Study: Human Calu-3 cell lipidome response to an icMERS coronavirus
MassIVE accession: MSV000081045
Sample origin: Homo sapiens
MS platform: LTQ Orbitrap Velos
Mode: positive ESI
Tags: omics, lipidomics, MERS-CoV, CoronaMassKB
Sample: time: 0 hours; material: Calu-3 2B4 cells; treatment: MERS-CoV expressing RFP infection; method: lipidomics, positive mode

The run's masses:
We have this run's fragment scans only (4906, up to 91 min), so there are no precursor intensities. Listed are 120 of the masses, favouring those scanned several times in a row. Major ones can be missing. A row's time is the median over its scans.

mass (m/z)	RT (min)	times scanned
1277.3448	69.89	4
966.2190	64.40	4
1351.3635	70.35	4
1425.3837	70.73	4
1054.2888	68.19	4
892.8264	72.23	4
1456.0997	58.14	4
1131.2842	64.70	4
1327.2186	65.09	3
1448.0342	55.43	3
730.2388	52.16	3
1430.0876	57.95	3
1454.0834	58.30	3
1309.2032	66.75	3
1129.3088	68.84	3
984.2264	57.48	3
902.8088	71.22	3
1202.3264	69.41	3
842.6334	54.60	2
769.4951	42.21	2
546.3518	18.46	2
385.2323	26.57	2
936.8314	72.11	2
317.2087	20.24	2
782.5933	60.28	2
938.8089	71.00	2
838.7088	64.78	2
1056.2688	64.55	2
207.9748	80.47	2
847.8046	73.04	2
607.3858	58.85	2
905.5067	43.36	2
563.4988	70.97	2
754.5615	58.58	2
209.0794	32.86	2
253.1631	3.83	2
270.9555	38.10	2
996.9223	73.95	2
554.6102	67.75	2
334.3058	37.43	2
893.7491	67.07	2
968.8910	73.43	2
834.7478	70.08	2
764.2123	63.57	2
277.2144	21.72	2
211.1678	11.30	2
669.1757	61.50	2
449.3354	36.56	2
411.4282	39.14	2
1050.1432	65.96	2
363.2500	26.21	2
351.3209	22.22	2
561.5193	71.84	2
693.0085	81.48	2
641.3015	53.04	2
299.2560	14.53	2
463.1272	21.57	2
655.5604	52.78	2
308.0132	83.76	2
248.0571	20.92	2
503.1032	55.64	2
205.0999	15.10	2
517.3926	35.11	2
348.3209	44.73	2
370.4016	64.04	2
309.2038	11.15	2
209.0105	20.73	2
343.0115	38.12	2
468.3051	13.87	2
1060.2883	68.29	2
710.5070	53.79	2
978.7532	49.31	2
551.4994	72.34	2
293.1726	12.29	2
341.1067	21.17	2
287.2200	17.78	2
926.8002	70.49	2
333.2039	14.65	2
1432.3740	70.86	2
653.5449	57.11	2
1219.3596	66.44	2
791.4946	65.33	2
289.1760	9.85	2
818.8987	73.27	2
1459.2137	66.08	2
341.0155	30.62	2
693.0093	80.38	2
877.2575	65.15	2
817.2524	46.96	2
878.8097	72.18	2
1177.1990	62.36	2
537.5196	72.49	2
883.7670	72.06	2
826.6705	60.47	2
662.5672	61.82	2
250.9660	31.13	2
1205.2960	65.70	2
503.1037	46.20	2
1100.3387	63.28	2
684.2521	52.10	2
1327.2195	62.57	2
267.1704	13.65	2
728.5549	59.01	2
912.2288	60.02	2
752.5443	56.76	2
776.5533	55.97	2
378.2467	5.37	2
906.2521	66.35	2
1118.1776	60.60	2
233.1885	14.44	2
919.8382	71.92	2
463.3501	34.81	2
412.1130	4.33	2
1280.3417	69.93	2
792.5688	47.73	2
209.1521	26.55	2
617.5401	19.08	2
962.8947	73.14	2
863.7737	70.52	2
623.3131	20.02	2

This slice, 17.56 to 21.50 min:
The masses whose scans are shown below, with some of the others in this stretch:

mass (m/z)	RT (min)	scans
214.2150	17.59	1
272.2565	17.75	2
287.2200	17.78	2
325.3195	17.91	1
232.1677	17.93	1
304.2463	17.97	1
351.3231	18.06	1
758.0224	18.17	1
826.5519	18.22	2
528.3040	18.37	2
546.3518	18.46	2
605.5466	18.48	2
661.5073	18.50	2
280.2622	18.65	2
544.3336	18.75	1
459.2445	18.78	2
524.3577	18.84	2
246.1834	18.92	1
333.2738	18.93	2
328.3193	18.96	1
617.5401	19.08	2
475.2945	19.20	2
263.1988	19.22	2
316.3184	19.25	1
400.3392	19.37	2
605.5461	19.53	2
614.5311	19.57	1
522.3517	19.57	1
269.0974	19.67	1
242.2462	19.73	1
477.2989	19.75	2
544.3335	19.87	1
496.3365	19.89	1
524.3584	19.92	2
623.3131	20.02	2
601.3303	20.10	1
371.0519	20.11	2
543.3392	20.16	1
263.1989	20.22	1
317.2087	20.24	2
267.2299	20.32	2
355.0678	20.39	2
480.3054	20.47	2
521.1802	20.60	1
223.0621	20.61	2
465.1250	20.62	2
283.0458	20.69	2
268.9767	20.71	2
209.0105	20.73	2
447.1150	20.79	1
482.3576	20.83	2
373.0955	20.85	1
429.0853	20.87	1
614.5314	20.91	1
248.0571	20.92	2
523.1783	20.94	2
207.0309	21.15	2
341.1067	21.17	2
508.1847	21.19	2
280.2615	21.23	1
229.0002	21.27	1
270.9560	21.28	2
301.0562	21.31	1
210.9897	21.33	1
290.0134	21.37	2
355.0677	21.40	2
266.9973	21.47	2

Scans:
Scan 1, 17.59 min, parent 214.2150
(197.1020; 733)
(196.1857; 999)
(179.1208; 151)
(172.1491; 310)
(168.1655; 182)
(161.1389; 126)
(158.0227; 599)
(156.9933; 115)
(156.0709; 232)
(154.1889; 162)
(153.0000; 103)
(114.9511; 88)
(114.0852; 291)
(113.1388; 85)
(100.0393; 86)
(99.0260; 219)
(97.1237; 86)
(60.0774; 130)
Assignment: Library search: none. No confident formula.

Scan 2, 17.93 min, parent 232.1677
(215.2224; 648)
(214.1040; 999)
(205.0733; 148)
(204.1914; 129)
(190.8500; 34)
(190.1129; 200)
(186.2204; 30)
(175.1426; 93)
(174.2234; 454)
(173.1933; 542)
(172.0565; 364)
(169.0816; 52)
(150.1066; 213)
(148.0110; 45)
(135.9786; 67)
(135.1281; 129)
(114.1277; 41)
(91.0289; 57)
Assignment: Best ion formula, uncertain: C15H22NO+. A better scan would help confirm this. Some main peaks are unassigned, so the spectrum may be mixed.

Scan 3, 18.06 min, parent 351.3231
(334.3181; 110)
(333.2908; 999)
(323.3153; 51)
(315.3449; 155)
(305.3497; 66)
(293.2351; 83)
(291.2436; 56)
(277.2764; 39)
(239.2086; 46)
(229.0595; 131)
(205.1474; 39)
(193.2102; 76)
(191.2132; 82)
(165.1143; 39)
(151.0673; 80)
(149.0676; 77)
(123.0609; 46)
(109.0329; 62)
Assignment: Best ion formula, uncertain: C23H43O2+. A better scan would help confirm this. Some main peaks are unassigned, so the spectrum may be mixed.

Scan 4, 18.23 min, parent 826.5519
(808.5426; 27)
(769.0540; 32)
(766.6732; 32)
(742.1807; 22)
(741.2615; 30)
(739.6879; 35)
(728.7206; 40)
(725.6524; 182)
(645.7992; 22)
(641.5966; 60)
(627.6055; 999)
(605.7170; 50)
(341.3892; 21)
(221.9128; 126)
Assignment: Best ion formula, uncertain: C43H82NNaO10P+. Another ion of the same compound would help confirm this.

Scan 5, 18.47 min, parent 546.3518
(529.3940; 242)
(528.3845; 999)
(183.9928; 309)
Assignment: Composition C28H53NO7P+; not identified further. A better scan would help confirm this. Some main peaks are unassigned, so the spectrum may be mixed.

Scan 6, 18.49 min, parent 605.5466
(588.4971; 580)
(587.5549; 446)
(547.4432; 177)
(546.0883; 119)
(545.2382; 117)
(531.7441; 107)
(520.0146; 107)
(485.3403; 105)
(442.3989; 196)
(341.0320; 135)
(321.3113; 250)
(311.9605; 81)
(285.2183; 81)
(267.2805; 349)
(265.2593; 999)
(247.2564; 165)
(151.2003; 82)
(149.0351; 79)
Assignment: Composition C39H73O4+; not identified further. A better scan would help confirm this.

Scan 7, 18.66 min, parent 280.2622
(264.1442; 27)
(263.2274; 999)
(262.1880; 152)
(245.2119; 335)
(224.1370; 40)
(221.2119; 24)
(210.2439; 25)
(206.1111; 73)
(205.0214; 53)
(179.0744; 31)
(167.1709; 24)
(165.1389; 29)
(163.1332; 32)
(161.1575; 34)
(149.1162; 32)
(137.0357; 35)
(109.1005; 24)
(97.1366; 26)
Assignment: Composition C18H34NO+; not identified further. A better scan would help confirm this. Some main peaks are unassigned, so the spectrum may be mixed.

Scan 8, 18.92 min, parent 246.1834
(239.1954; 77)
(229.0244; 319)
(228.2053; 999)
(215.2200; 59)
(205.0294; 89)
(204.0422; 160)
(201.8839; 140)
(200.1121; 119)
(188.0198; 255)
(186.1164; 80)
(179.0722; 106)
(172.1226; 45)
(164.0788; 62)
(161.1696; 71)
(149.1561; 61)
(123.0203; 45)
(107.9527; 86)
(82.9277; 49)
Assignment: Best ion formula, uncertain: C16H24NO+. Some main peaks are unassigned, so the spectrum may be mixed.

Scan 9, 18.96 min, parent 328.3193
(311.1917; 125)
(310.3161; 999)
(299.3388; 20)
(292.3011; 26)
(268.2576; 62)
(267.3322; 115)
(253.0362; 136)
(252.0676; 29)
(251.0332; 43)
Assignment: Best ion formula, uncertain: C20H42NO2+. Some main peaks are unassigned, so the spectrum may be mixed.

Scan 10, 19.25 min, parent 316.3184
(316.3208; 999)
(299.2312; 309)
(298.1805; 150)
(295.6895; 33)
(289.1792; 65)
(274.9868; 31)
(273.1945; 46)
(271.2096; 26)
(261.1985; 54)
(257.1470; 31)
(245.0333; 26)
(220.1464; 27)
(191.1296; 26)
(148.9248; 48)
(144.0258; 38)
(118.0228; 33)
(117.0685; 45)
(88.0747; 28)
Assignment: Best ion formula, uncertain: C19H42NO2+. A better scan would help confirm this.

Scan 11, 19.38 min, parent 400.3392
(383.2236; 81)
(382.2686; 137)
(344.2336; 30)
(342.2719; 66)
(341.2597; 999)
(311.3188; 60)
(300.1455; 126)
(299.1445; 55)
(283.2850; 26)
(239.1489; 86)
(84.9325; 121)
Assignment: Best ion formula, uncertain: C23H46NO4+. Some main peaks are unassigned, so the spectrum may be mixed.

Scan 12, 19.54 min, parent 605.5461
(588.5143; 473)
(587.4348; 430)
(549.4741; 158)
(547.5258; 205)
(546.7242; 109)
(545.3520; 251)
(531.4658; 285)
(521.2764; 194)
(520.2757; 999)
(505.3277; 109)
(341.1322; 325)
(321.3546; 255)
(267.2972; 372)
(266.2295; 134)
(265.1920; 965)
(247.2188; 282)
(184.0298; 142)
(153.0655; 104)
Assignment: Composition C39H73O4+; not identified further. A better scan would help confirm this.

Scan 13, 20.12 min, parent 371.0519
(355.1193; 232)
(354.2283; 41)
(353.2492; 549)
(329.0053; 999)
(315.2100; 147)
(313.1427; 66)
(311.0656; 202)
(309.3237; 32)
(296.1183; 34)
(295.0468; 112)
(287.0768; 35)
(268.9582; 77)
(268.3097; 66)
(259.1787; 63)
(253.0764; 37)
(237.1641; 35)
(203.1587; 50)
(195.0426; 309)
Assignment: Reads as metal adduct ion. A better scan would help confirm this.

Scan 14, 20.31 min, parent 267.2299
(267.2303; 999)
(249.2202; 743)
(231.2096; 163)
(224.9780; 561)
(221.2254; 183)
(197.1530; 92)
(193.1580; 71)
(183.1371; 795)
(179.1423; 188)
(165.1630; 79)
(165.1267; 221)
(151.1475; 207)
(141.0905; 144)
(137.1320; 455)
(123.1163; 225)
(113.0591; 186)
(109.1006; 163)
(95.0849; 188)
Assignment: Likely formula C17H30O2 ([M+H]+, ion C17H31O2+).
Ranked candidates for C17H30O2 [M+H]+:
  4-dodecyl-2-methyl-2H-furan-5-one, CCCCCCCCCCCCC1=CC(C)OC1=O 22%
  Capensifuranone, CCCC(C)CC(C)CC(C)C1OC(=O)C(C)=C1C 7%
  2-heptyl-4-hexyl-2H-furan-5-one, CCCCCCCC1C=C(CCCCCC)C(=O)O1 6%
  not listed 65%
Fragment ions:
  m/z 95.0849 C7H11+
  m/z 109.1006 C8H13+
  m/z 113.0591 C6H9O2+
  m/z 123.1163 C9H15+
  m/z 137.1320 C10H17+
  m/z 141.0905 C8H13O2+
  m/z 151.1475 C11H19+
  m/z 165.1267 C11H17O+
  m/z 165.1630 C12H21+
  m/z 179.1423 C12H19O+
  m/z 183.1371 C11H19O2+
  m/z 193.1580 C13H21O+
  m/z 197.1530 C12H21O2+
  m/z 221.2254 C16H29+
  m/z 231.2096 C17H27+
  m/z 249.2202 C17H29O+
  m/z 267.2303 precursor

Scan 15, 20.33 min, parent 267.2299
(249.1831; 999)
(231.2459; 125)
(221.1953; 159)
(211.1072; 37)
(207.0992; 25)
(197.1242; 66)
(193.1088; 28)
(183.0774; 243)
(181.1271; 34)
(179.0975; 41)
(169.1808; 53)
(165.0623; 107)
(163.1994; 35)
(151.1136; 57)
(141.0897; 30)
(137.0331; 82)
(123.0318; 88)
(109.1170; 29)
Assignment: Composition C17H31O2+; not identified further. A better scan would help confirm this. Some main peaks are unassigned, so the spectrum may be mixed.

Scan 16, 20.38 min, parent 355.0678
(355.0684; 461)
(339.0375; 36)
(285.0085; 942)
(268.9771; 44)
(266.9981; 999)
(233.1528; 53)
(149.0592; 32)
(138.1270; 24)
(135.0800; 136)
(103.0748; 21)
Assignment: Reads as siloxane background ion.

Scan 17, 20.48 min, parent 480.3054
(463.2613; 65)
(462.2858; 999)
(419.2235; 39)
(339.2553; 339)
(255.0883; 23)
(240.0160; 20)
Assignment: Composition C23H47NO7P+; not identified further. A better scan would help confirm this. Some main peaks are unassigned, so the spectrum may be mixed.

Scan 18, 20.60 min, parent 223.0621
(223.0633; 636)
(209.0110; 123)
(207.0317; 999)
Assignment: Reads as siloxane background ion.

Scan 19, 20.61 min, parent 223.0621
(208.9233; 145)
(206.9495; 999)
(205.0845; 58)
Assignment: Reads as siloxane background ion. A better scan would help confirm this.

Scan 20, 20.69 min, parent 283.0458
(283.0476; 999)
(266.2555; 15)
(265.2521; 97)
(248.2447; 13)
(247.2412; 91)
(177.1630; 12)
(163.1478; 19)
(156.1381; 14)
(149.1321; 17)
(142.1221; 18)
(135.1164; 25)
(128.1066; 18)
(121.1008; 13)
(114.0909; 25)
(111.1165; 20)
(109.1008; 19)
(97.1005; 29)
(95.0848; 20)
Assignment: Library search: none. No confident formula. By mass alone: 97.1005 C7H13+, 95.0848 C7H11+.

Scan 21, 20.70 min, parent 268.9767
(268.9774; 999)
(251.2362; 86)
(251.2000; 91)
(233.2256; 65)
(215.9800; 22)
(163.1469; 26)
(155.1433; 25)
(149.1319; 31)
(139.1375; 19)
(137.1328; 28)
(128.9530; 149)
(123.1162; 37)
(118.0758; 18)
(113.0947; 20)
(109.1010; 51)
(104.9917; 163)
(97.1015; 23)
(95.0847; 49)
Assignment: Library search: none. No confident formula.

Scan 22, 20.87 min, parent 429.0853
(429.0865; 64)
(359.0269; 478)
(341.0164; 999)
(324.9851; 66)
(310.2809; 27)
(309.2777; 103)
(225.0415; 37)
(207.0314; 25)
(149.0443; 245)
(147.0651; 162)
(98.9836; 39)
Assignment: Reads as siloxane background ion.

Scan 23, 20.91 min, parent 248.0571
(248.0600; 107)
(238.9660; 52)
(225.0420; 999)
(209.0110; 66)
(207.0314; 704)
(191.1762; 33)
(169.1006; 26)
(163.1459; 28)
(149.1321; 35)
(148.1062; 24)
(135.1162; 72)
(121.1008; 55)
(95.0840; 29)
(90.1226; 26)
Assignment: Reads as siloxane background ion.

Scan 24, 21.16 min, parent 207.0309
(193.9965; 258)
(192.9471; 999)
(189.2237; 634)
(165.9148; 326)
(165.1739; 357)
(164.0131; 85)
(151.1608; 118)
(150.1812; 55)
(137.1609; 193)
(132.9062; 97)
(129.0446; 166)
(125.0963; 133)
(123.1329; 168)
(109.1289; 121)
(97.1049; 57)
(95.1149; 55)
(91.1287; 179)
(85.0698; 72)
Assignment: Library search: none. No confident formula. By mass alone: 129.0446 C8H5N2+.

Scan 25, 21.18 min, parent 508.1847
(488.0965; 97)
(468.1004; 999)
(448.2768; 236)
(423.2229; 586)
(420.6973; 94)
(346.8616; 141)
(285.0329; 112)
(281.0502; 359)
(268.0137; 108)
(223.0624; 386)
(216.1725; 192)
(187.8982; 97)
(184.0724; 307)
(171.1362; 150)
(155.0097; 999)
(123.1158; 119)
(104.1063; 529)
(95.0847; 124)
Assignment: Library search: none. No confident formula. By mass alone: 123.1158 C9H15+, 104.1063 C5H14NO+, 95.0847 C7H11+. Often a marker: 104.1063 (choline); isomers are possible.

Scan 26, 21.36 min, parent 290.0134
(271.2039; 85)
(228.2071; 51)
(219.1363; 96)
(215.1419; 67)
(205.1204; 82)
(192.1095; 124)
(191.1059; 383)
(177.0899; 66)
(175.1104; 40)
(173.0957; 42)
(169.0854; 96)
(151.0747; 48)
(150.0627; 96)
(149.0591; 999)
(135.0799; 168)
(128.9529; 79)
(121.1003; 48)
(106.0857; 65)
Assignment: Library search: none. No confident formula.

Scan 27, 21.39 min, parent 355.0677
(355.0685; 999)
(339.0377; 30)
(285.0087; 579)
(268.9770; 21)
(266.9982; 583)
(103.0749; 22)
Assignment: Reads as siloxane background ion.

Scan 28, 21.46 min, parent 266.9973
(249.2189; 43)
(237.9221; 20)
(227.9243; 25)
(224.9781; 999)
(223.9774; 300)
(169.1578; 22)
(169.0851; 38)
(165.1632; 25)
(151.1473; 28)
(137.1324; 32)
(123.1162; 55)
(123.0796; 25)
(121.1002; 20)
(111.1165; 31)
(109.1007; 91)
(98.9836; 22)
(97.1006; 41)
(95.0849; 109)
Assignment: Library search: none. No confident formula.

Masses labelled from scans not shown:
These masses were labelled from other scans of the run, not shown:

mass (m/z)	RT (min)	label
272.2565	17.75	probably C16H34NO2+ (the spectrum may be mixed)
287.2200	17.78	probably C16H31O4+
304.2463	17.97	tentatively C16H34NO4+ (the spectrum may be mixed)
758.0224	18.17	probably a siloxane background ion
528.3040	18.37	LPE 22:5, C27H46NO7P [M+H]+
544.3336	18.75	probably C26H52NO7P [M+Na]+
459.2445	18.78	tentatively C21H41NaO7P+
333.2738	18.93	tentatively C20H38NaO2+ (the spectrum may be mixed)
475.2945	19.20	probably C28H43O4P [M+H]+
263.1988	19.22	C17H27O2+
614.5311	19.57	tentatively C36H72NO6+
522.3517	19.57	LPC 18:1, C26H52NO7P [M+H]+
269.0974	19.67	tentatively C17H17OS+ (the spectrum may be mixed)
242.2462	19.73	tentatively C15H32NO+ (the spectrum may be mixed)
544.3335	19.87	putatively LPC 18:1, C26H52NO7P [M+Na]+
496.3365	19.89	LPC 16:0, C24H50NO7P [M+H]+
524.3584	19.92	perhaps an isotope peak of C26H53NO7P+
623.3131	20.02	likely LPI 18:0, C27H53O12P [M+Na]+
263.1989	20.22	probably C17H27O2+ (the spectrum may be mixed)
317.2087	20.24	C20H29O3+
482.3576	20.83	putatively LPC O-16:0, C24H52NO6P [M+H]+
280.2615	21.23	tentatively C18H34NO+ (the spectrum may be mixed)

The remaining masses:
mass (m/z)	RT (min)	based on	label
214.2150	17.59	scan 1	not assigned
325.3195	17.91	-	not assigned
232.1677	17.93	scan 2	tentatively C15H22NO+ (the spectrum may be mixed)
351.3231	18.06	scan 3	tentatively C23H43O2+ (the spectrum may be mixed)
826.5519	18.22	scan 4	tentatively C43H82NNaO10P+
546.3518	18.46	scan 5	probably C28H53NO7P+ (the spectrum may be mixed)
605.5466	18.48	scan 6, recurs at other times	probably C39H73O4+ (perhaps background, or a peak's tail)
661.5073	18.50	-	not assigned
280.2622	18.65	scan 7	probably C18H34NO+ (the spectrum may be mixed)
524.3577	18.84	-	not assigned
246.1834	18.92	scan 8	tentatively C16H24NO+ (the spectrum may be mixed)
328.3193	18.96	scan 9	tentatively C20H42NO2+ (the spectrum may be mixed)
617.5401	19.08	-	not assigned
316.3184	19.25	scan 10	tentatively C19H42NO2+
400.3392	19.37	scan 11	tentatively C23H46NO4+ (the spectrum may be mixed)
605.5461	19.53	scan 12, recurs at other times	probably C39H73O4+ (perhaps background, or a peak's tail)
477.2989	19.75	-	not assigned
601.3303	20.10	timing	probably [M+H]+ of the molecule that gives 623.3131 (likely LPI 18:0)
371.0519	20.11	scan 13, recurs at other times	probably a metal adduct ion (perhaps background, or a peak's tail)
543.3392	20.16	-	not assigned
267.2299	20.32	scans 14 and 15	probably C17H30O2 [M+H]+
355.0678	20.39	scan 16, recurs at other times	probably a siloxane background ion (perhaps background, or a peak's tail)
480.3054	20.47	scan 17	probably C23H47NO7P+ (the spectrum may be mixed)
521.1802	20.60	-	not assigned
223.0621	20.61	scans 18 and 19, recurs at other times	probably a siloxane background ion (perhaps background, or a peak's tail)
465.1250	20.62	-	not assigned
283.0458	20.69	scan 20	not assigned
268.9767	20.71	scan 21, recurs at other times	not assigned (perhaps background, or a peak's tail)
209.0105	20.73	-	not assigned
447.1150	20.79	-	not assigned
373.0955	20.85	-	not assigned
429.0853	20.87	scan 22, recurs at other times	probably a siloxane background ion (perhaps background, or a peak's tail)
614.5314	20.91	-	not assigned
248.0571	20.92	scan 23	probably a siloxane background ion
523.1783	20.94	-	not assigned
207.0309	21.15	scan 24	not assigned
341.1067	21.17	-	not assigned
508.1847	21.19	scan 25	not assigned
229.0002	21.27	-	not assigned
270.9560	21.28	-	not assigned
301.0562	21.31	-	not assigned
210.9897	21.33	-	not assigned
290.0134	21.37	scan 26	not assigned
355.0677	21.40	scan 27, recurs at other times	probably a siloxane background ion (perhaps background, or a peak's tail)
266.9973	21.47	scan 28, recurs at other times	not assigned (perhaps background, or a peak's tail)

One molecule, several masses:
- At 20.02 min, 2 masses probably come from one molecule, likely LPI 18:0 (C27H53O12P): 623.3131 [M+Na]+ and 601.3303 [M+H]+.